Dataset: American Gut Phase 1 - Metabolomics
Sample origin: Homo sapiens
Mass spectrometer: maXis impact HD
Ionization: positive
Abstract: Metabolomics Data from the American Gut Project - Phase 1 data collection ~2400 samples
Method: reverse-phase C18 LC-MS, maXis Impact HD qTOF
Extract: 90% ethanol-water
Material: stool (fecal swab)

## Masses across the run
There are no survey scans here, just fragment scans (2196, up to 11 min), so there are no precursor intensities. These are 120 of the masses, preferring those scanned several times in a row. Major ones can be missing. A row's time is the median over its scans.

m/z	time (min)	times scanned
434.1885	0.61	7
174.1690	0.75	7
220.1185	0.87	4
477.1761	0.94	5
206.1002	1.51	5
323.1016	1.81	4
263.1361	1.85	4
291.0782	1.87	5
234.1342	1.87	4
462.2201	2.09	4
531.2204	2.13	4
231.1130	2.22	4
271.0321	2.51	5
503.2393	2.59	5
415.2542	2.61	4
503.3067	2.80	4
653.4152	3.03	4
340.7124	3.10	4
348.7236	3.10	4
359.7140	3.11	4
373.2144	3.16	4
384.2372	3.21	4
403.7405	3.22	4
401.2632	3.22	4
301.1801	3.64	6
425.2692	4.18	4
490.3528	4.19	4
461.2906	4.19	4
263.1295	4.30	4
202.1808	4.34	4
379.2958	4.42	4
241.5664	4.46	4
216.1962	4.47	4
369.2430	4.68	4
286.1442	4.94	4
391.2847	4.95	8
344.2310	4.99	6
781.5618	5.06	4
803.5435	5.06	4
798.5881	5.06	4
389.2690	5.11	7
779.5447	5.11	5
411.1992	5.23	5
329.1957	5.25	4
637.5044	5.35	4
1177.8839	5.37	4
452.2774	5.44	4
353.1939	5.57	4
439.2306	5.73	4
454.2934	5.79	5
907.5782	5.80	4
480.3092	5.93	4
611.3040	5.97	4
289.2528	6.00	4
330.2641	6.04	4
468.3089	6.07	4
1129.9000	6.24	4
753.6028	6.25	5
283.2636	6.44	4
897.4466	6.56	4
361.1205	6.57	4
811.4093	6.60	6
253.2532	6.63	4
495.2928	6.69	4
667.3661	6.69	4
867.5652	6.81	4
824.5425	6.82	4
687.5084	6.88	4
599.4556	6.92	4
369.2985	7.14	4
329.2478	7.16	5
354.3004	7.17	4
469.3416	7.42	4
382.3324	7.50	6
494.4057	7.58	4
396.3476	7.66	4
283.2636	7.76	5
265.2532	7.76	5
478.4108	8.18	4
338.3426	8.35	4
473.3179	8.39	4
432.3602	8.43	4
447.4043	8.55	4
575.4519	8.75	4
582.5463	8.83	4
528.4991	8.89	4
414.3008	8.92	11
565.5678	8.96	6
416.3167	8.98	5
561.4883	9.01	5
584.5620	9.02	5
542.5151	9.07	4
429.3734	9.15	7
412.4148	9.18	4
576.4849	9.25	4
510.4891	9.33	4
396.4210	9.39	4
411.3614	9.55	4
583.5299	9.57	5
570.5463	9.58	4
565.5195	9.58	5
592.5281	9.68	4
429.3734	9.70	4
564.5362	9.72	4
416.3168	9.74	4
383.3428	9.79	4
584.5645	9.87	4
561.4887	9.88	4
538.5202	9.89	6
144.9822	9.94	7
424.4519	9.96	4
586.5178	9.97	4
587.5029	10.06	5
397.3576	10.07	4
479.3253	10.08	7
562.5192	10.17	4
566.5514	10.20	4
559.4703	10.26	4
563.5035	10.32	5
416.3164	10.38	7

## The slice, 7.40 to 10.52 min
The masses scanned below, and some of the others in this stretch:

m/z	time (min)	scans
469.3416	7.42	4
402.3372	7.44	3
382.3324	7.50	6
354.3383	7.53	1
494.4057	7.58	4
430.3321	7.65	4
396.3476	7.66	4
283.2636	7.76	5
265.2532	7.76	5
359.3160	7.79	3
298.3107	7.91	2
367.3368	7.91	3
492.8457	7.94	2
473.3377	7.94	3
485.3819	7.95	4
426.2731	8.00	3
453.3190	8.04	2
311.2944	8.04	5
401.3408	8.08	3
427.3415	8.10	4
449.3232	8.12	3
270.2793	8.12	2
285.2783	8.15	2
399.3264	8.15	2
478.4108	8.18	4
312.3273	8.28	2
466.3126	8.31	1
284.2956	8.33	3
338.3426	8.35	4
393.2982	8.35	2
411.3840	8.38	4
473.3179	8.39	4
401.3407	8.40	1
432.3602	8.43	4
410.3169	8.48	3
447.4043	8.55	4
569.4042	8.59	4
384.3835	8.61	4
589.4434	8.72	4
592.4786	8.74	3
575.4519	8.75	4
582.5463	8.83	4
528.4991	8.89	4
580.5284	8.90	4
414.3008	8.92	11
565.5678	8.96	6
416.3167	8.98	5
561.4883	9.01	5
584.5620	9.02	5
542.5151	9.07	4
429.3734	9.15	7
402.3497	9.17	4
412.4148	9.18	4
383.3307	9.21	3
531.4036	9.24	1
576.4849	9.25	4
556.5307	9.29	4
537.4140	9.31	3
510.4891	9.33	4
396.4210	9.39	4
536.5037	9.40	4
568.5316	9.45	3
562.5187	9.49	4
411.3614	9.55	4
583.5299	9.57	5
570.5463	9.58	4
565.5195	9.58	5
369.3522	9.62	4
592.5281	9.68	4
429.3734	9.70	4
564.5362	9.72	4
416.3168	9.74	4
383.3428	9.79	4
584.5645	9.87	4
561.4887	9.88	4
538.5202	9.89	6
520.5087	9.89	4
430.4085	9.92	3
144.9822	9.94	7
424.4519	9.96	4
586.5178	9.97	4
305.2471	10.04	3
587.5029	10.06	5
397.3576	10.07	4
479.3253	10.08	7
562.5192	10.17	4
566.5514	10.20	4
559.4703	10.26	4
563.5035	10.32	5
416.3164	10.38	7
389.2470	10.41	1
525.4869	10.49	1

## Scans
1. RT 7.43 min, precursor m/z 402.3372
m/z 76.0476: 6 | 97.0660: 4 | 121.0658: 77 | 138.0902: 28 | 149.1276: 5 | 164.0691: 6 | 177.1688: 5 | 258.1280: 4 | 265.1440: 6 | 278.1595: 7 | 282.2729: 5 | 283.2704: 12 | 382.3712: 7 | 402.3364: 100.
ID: Ion formula C26H44NO2+; adduct and structure open. Estimated probability 0.98. Likely class: Phenols.
Peak assignments: m/z 97.0660 C6H9O+; m/z 121.0658 C8H9O+; m/z 402.3364 precursor

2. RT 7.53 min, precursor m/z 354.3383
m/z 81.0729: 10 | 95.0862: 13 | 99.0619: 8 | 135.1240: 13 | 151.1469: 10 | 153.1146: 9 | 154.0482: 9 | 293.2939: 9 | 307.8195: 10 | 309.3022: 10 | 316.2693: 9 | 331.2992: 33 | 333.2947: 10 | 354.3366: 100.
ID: Best ion formula, uncertain: C22H44NO2+. This scan alone may not settle the call.

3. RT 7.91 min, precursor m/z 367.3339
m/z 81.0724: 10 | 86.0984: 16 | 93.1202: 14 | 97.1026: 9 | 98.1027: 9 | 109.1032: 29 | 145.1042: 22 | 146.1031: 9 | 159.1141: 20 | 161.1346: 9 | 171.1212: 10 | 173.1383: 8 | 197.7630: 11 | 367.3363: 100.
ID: Unknown.

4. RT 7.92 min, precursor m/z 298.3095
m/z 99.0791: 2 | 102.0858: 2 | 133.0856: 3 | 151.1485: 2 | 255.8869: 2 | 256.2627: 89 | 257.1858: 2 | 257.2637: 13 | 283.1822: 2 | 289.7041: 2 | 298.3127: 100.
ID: Ion formula C19H40NO+; adduct and structure open. This scan alone may not settle the call.

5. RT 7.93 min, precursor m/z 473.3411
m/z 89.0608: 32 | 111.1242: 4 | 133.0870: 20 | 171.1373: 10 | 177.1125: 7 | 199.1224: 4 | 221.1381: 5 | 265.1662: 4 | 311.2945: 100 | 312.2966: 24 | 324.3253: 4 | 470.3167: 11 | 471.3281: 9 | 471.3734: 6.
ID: Tentatively Phylloquinone, CC(=CCC1=C(C)C(=O)c2ccccc2C1=O)CCCC(C)CCCC(C)CCCC(C)C or a related isomer (C31H46O2, [M+Na]+). This scan alone may not settle the call. Estimated probability 0.51.
Peak assignments: m/z 311.2945 C20H39O2+

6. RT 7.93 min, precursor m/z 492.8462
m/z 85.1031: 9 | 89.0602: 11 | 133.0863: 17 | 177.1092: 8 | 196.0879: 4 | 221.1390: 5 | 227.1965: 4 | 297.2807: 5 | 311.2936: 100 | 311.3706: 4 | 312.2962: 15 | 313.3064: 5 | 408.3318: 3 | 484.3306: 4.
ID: Low-mass fragments fit 133.0863 C6H13O3+, 89.0602 C4H9O2+.

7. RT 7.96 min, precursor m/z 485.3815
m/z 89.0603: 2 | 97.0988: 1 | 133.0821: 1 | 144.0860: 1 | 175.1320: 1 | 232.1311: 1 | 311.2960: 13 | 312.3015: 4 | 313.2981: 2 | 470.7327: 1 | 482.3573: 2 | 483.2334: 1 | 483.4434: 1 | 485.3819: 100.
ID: Low-mass fragments fit 89.0603 C4H9O2+.

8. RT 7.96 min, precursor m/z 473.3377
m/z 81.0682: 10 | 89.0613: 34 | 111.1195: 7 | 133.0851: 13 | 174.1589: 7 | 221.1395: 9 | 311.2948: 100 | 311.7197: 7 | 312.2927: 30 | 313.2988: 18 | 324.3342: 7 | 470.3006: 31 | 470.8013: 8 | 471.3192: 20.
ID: Best ion formula, uncertain: C28H45N2O4+.

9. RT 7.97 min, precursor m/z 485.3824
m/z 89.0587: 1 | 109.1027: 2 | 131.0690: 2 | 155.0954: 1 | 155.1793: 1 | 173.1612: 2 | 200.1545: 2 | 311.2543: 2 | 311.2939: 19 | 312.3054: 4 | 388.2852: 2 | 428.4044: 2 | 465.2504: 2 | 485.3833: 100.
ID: Best ion formula, uncertain: C28H53O6+. This scan alone may not settle the call. Estimated probability 0.81.
Chance of each structure for C28H52O6 [M+H]+: C=C(C)C(=O)OCCOCCOCCOC(=O)CCCCCCCCCCCCCCCCC, p=0.15; other, p=0.85
Peak assignments: m/z 155.1793 C11H23+; m/z 311.2939 C20H39O2+; m/z 485.3833 precursor

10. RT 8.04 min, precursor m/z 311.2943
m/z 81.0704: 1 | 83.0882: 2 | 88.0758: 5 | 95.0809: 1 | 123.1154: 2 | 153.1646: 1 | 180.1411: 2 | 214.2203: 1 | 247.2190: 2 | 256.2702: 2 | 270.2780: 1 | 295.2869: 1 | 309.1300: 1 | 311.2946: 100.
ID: Best ion formula, uncertain: C20H39O2+.

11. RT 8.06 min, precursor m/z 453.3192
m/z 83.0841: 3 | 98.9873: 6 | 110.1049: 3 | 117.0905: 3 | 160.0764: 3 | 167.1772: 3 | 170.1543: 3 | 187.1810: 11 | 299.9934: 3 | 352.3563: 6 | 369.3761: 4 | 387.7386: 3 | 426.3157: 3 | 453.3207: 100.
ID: Best ion formula, uncertain: C26H45O6+. This scan alone may not settle the call.

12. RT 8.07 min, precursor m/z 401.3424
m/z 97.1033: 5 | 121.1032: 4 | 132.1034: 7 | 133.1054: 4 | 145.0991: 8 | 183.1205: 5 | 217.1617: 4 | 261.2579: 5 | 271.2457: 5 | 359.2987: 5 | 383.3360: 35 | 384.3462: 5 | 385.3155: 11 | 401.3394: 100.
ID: No confident match or formula.

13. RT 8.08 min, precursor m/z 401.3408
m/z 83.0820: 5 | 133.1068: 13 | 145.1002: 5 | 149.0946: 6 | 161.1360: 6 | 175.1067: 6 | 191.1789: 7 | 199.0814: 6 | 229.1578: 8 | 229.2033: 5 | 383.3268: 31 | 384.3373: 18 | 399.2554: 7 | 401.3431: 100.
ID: Best ion formula, uncertain: C27H45O2+.

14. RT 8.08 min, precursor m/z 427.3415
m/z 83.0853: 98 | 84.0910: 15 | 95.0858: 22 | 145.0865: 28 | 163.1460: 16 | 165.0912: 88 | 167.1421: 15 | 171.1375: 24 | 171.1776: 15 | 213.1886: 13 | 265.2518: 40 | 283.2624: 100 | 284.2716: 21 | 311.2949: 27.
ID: Best ion formula, uncertain: C25H47O5+. Estimated probability 0.57.
Peak assignments: m/z 83.0853 C6H11+; m/z 95.0858 C7H11+; m/z 145.0865 C7H13O3+; m/z 165.0912 C10H13O2+; m/z 171.1375 C10H19O2+; m/z 311.2949 C20H39O2+

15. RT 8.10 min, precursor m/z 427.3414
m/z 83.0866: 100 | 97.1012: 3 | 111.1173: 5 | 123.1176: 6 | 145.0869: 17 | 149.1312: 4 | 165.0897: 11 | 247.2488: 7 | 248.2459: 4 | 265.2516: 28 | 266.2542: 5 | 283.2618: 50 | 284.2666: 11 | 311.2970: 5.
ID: Low-mass fragments fit 145.0869 C7H13O3+, 123.1176 C9H15+, 111.1173 C8H15+.

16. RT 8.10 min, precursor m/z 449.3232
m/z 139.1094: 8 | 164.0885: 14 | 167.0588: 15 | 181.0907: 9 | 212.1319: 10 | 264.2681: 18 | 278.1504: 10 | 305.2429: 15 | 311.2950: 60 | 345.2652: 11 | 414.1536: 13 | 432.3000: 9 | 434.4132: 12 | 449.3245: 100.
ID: Formula candidates: C22H45N2O7+, score 0.48.

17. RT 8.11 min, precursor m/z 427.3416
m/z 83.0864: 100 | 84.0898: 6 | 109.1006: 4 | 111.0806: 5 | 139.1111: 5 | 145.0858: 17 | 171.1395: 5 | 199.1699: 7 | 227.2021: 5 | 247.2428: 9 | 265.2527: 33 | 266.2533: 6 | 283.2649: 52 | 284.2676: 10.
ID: Formula candidates: C25H47O5+, score 0.83. Top candidate: [M+H]+ of C25H46O5. If C25H47O5+: peaks explained: 283.2649 C18H35O2+, 265.2527 C18H33O+, 247.2428 C18H31+, 227.2021 C14H27O2+, 199.1699 C12H23O2+, 145.0858 C7H13O3+, 139.1111 C9H15O+, 111.0806 C7H11O+, 109.1006 C8H13+, 83.0864 C6H11+.

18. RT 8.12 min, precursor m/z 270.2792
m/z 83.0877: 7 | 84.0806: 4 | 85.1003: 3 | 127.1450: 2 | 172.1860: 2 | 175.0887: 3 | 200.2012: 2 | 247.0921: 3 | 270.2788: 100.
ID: Best ion formula, uncertain: C17H36NO+.

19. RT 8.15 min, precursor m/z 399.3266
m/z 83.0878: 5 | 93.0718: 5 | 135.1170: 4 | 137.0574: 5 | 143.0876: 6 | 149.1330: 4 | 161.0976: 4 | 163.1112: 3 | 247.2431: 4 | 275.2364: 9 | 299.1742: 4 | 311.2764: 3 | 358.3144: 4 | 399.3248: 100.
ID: Best ion formula, uncertain: C27H43O2+.

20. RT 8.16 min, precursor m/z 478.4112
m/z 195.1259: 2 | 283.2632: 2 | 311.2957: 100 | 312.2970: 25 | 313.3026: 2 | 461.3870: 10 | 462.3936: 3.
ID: Ion formula C26H56NO6+; adduct and structure open. Much of the strong signal is not assigned to this ion.

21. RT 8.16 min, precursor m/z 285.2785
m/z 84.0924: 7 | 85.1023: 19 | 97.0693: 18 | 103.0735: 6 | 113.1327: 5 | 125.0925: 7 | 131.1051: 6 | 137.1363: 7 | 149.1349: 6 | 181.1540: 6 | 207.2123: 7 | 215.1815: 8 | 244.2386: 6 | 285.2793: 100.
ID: C18H37O2+; most likely C18H36O2 as [M+H]+. No structure assigned.

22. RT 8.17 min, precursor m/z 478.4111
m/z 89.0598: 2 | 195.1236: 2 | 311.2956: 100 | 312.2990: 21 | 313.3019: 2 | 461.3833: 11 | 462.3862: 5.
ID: Ion formula C26H56NO6+; adduct and structure open. Much of the strong signal is not assigned to this ion.

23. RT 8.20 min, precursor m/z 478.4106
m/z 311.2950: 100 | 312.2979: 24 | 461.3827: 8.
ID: Ion formula C26H56NO6+; adduct and structure open. Much of the strong signal is not assigned to this ion.

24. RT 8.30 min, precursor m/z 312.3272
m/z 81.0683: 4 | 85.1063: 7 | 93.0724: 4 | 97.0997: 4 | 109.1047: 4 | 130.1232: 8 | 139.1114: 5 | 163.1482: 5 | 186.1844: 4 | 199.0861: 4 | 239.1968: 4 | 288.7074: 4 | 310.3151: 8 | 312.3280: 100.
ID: Best ion formula, uncertain: C20H42NO+. This scan alone may not settle the call.

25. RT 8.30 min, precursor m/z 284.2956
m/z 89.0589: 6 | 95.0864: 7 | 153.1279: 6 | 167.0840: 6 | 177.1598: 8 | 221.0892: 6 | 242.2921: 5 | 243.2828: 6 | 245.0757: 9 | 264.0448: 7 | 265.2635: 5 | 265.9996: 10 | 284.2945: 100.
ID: Best ion formula, uncertain: C18H38NO+. This scan alone may not settle the call.

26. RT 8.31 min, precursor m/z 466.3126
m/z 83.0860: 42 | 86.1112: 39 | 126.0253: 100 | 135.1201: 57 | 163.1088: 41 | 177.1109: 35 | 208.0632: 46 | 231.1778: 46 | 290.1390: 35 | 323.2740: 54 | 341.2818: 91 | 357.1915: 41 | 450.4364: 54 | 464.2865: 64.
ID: Low-mass fragments fit 83.0860 C6H11+.

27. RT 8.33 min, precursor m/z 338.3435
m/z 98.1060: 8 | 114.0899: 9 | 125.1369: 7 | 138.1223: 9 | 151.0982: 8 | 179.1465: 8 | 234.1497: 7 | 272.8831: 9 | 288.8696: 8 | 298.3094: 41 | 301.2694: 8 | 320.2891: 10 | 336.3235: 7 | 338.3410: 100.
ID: Ion formula C22H44NO+; adduct and structure open. This scan alone may not settle the call.

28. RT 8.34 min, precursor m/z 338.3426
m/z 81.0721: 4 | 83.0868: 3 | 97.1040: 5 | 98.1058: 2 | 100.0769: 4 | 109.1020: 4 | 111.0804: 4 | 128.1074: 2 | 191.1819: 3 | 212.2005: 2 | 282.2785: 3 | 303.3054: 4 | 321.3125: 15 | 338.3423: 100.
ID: Ion formula C22H44NO+; adduct and structure open.

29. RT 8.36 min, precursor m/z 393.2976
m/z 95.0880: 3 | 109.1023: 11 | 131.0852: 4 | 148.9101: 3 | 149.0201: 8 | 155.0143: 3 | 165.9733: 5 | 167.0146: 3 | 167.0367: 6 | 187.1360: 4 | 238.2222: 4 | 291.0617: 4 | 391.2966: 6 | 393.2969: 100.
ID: Best ion formula, uncertain: C22H42NaO4+. This scan alone may not settle the call.

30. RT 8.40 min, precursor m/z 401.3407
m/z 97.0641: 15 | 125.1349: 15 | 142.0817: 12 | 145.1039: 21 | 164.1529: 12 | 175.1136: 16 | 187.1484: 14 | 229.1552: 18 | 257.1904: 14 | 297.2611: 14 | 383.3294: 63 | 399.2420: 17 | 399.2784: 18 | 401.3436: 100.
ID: Best ion formula, uncertain: C27H45O2+.

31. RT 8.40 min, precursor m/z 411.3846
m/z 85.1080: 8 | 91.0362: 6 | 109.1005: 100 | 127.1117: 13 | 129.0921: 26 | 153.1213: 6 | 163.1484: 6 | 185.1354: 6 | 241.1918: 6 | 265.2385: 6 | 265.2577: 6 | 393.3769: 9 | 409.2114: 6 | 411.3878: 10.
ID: Ion formula C26H51O3+; adduct and structure open. This scan alone may not settle the call. Estimated probability 0.96.
Peak assignments: m/z 109.1005 C8H13+; m/z 127.1117 C8H15O+; m/z 129.0921 C7H13O2+; m/z 163.1484 C12H19+; m/z 411.3878 precursor

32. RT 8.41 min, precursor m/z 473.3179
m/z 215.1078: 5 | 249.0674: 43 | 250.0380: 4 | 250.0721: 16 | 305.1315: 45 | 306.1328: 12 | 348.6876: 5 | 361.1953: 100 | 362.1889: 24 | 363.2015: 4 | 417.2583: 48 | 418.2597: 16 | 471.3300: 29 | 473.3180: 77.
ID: C29H46O3P+; most likely C29H45O3P as [M+H]+. No structure assigned. Estimated probability 0.89.
Chance of each structure for C29H45O3P [M+H]+: CC(C)(C)c1ccc(OP(C)(=O)Oc2ccc(C(C)(C)C)cc2C(C)(C)C)c(C(C)(C)C)c1, p=0.25; bis(2,4-ditert-butylphenyl) methyl phosphite, COP(Oc1ccc(C(C)(C)C)cc1C(C)(C)C)Oc1ccc(C(C)(C)C)cc1C(C)(C)C, p=0.14; Cc1cc(C(C)(C)C)c(OP(O)Oc2ccc(C(C)(C)C)cc2C(C)(C)C)c(C(C)(C)C)c1, p=0.11; other, p=0.50
Peak assignments: m/z 249.0674 C13H14O3P+; m/z 305.1315 C17H22O3P+; m/z 361.1953 C21H30O3P+; m/z 417.2583 C25H38O3P+ (loss of C4H8); m/z 473.3180 precursor

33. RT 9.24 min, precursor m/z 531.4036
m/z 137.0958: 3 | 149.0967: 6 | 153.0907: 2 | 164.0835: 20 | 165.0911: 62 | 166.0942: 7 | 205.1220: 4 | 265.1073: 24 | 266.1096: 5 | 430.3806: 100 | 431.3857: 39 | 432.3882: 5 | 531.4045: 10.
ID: vitamin e succinate, Cc1c(C)c2c(c(C)c1OC(=O)CCC(=O)O)CCC(C)(CCCC(C)CCCC(C)CCCC(C)C)O2 or a close isomer (C33H54O5, [M+H]+). Estimated probability 0.92.
Peak assignments: m/z 149.0967 C10H13O+; m/z 164.0835 C10H12O2+•; m/z 165.0911 C10H13O2+; m/z 265.1073 C14H17O5+; m/z 430.3806 C29H50O2+•; m/z 531.4045 precursor

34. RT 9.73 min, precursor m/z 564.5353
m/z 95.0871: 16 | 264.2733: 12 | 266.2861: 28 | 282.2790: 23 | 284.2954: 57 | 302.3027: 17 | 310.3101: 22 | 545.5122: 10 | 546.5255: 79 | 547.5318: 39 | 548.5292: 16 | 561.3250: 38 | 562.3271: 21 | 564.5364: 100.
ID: C36H70NO3+; most likely C36H69NO3 as [M+H]+. No structure assigned. Estimated probability 0.94.
Peak assignments: m/z 266.2861 C18H36N+; m/z 282.2790 C18H36NO+; m/z 284.2954 C18H38NO+; m/z 310.3101 C20H40NO+; m/z 546.5255 C36H68NO2+ (loss of H2O); m/z 564.5364 precursor

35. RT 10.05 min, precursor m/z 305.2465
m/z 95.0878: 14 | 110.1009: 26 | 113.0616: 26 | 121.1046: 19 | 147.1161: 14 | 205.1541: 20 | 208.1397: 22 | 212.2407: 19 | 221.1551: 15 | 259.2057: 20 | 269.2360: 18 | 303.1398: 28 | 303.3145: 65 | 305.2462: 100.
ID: Ion formula C20H33O2+; adduct and structure open. This scan alone may not settle the call.

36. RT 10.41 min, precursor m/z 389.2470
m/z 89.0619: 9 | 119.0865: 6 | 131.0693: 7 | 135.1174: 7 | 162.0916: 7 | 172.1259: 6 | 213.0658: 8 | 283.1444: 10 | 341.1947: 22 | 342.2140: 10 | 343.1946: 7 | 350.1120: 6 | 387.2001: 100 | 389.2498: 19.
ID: Low-mass fragments fit 135.1174 C10H15+, 119.0865 C9H11+.

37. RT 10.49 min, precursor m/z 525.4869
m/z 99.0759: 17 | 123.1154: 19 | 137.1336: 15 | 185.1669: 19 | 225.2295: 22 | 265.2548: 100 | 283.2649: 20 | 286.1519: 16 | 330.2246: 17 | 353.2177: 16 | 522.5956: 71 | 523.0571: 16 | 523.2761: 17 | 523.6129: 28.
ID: Best ion formula, uncertain: C33H65O4+.

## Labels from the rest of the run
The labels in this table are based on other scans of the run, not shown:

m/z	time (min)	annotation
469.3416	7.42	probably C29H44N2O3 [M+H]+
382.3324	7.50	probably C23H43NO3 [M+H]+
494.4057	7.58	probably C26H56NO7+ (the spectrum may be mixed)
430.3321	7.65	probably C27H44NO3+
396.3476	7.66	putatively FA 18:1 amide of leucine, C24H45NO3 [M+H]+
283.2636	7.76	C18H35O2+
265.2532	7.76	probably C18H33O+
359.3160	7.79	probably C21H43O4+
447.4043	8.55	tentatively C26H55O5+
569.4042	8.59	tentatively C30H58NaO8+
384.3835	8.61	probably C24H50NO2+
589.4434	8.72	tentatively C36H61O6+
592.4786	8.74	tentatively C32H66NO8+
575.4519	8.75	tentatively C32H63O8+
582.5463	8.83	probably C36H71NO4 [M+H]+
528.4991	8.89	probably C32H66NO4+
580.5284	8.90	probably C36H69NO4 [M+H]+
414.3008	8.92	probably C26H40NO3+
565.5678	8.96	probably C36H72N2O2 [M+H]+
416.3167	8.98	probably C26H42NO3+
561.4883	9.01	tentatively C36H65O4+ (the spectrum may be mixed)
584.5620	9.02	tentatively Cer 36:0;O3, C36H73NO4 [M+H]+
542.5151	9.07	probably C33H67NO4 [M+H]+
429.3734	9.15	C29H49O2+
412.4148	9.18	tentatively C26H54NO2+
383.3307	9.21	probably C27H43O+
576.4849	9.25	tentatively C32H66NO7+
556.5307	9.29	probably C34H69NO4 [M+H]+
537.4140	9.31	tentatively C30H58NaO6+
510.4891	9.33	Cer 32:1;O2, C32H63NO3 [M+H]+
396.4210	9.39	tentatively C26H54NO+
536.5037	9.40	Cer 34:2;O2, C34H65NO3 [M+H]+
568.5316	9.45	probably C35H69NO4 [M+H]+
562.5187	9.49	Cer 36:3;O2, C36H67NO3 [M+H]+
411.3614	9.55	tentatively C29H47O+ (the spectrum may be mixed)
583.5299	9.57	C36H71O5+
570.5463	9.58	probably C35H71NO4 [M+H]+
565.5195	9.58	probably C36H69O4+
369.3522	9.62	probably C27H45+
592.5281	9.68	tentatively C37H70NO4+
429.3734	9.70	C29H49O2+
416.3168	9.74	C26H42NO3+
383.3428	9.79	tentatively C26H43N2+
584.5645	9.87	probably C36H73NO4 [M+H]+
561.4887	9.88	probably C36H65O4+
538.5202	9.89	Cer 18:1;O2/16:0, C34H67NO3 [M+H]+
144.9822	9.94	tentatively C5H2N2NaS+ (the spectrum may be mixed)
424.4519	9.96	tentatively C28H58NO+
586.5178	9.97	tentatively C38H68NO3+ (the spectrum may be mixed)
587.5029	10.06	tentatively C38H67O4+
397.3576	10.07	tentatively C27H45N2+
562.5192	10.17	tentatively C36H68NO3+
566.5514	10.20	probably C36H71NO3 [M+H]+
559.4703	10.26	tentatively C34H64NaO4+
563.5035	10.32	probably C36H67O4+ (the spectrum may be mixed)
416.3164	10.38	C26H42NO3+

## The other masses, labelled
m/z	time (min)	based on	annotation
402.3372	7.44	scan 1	C26H44NO2+
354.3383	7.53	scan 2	tentatively C22H44NO2+
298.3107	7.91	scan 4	probably C19H40NO+
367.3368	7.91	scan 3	unassigned
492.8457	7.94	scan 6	unassigned
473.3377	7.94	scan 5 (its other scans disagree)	tentatively Phylloquinone or an isomer, C31H46O2 [M+Na]+
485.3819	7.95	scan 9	tentatively C28H53O6+
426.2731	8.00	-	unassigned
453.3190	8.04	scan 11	tentatively C26H45O6+
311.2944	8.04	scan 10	tentatively C20H39O2+
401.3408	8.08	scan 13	tentatively C27H45O2+
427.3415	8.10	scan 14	tentatively C25H47O5+
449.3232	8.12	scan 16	unassigned
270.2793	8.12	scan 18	tentatively C17H36NO+
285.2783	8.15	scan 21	probably C18H36O2 [M+H]+
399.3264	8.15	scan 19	tentatively C27H43O2+
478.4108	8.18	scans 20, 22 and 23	probably C26H56NO6+ (the spectrum may be mixed)
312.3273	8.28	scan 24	tentatively C20H42NO+
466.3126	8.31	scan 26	unassigned
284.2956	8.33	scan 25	tentatively C18H38NO+
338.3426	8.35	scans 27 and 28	probably C22H44NO+
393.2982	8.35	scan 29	tentatively C22H42NaO4+
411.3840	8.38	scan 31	probably C26H51O3+
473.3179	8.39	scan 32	probably C29H45O3P [M+H]+
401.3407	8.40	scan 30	tentatively C27H45O2+
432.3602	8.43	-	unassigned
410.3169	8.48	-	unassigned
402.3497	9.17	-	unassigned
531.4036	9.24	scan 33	vitamin e succinate or an isomer, C33H54O5 [M+H]+
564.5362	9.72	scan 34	probably C36H69NO3 [M+H]+
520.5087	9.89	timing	probably [M+H-H2O]+ of the molecule that gives 538.5202 (Cer 18:1;O2/16:0)
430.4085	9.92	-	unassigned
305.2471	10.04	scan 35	probably C20H33O2+
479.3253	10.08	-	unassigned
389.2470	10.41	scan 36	unassigned
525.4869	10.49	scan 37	tentatively C33H65O4+

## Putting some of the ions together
- At 9.89 min, 2 masses probably come from one molecule, Cer 18:1;O2/16:0 (C34H67NO3): 538.5202 [M+H]+ and 520.5087 [M+H-H2O]+.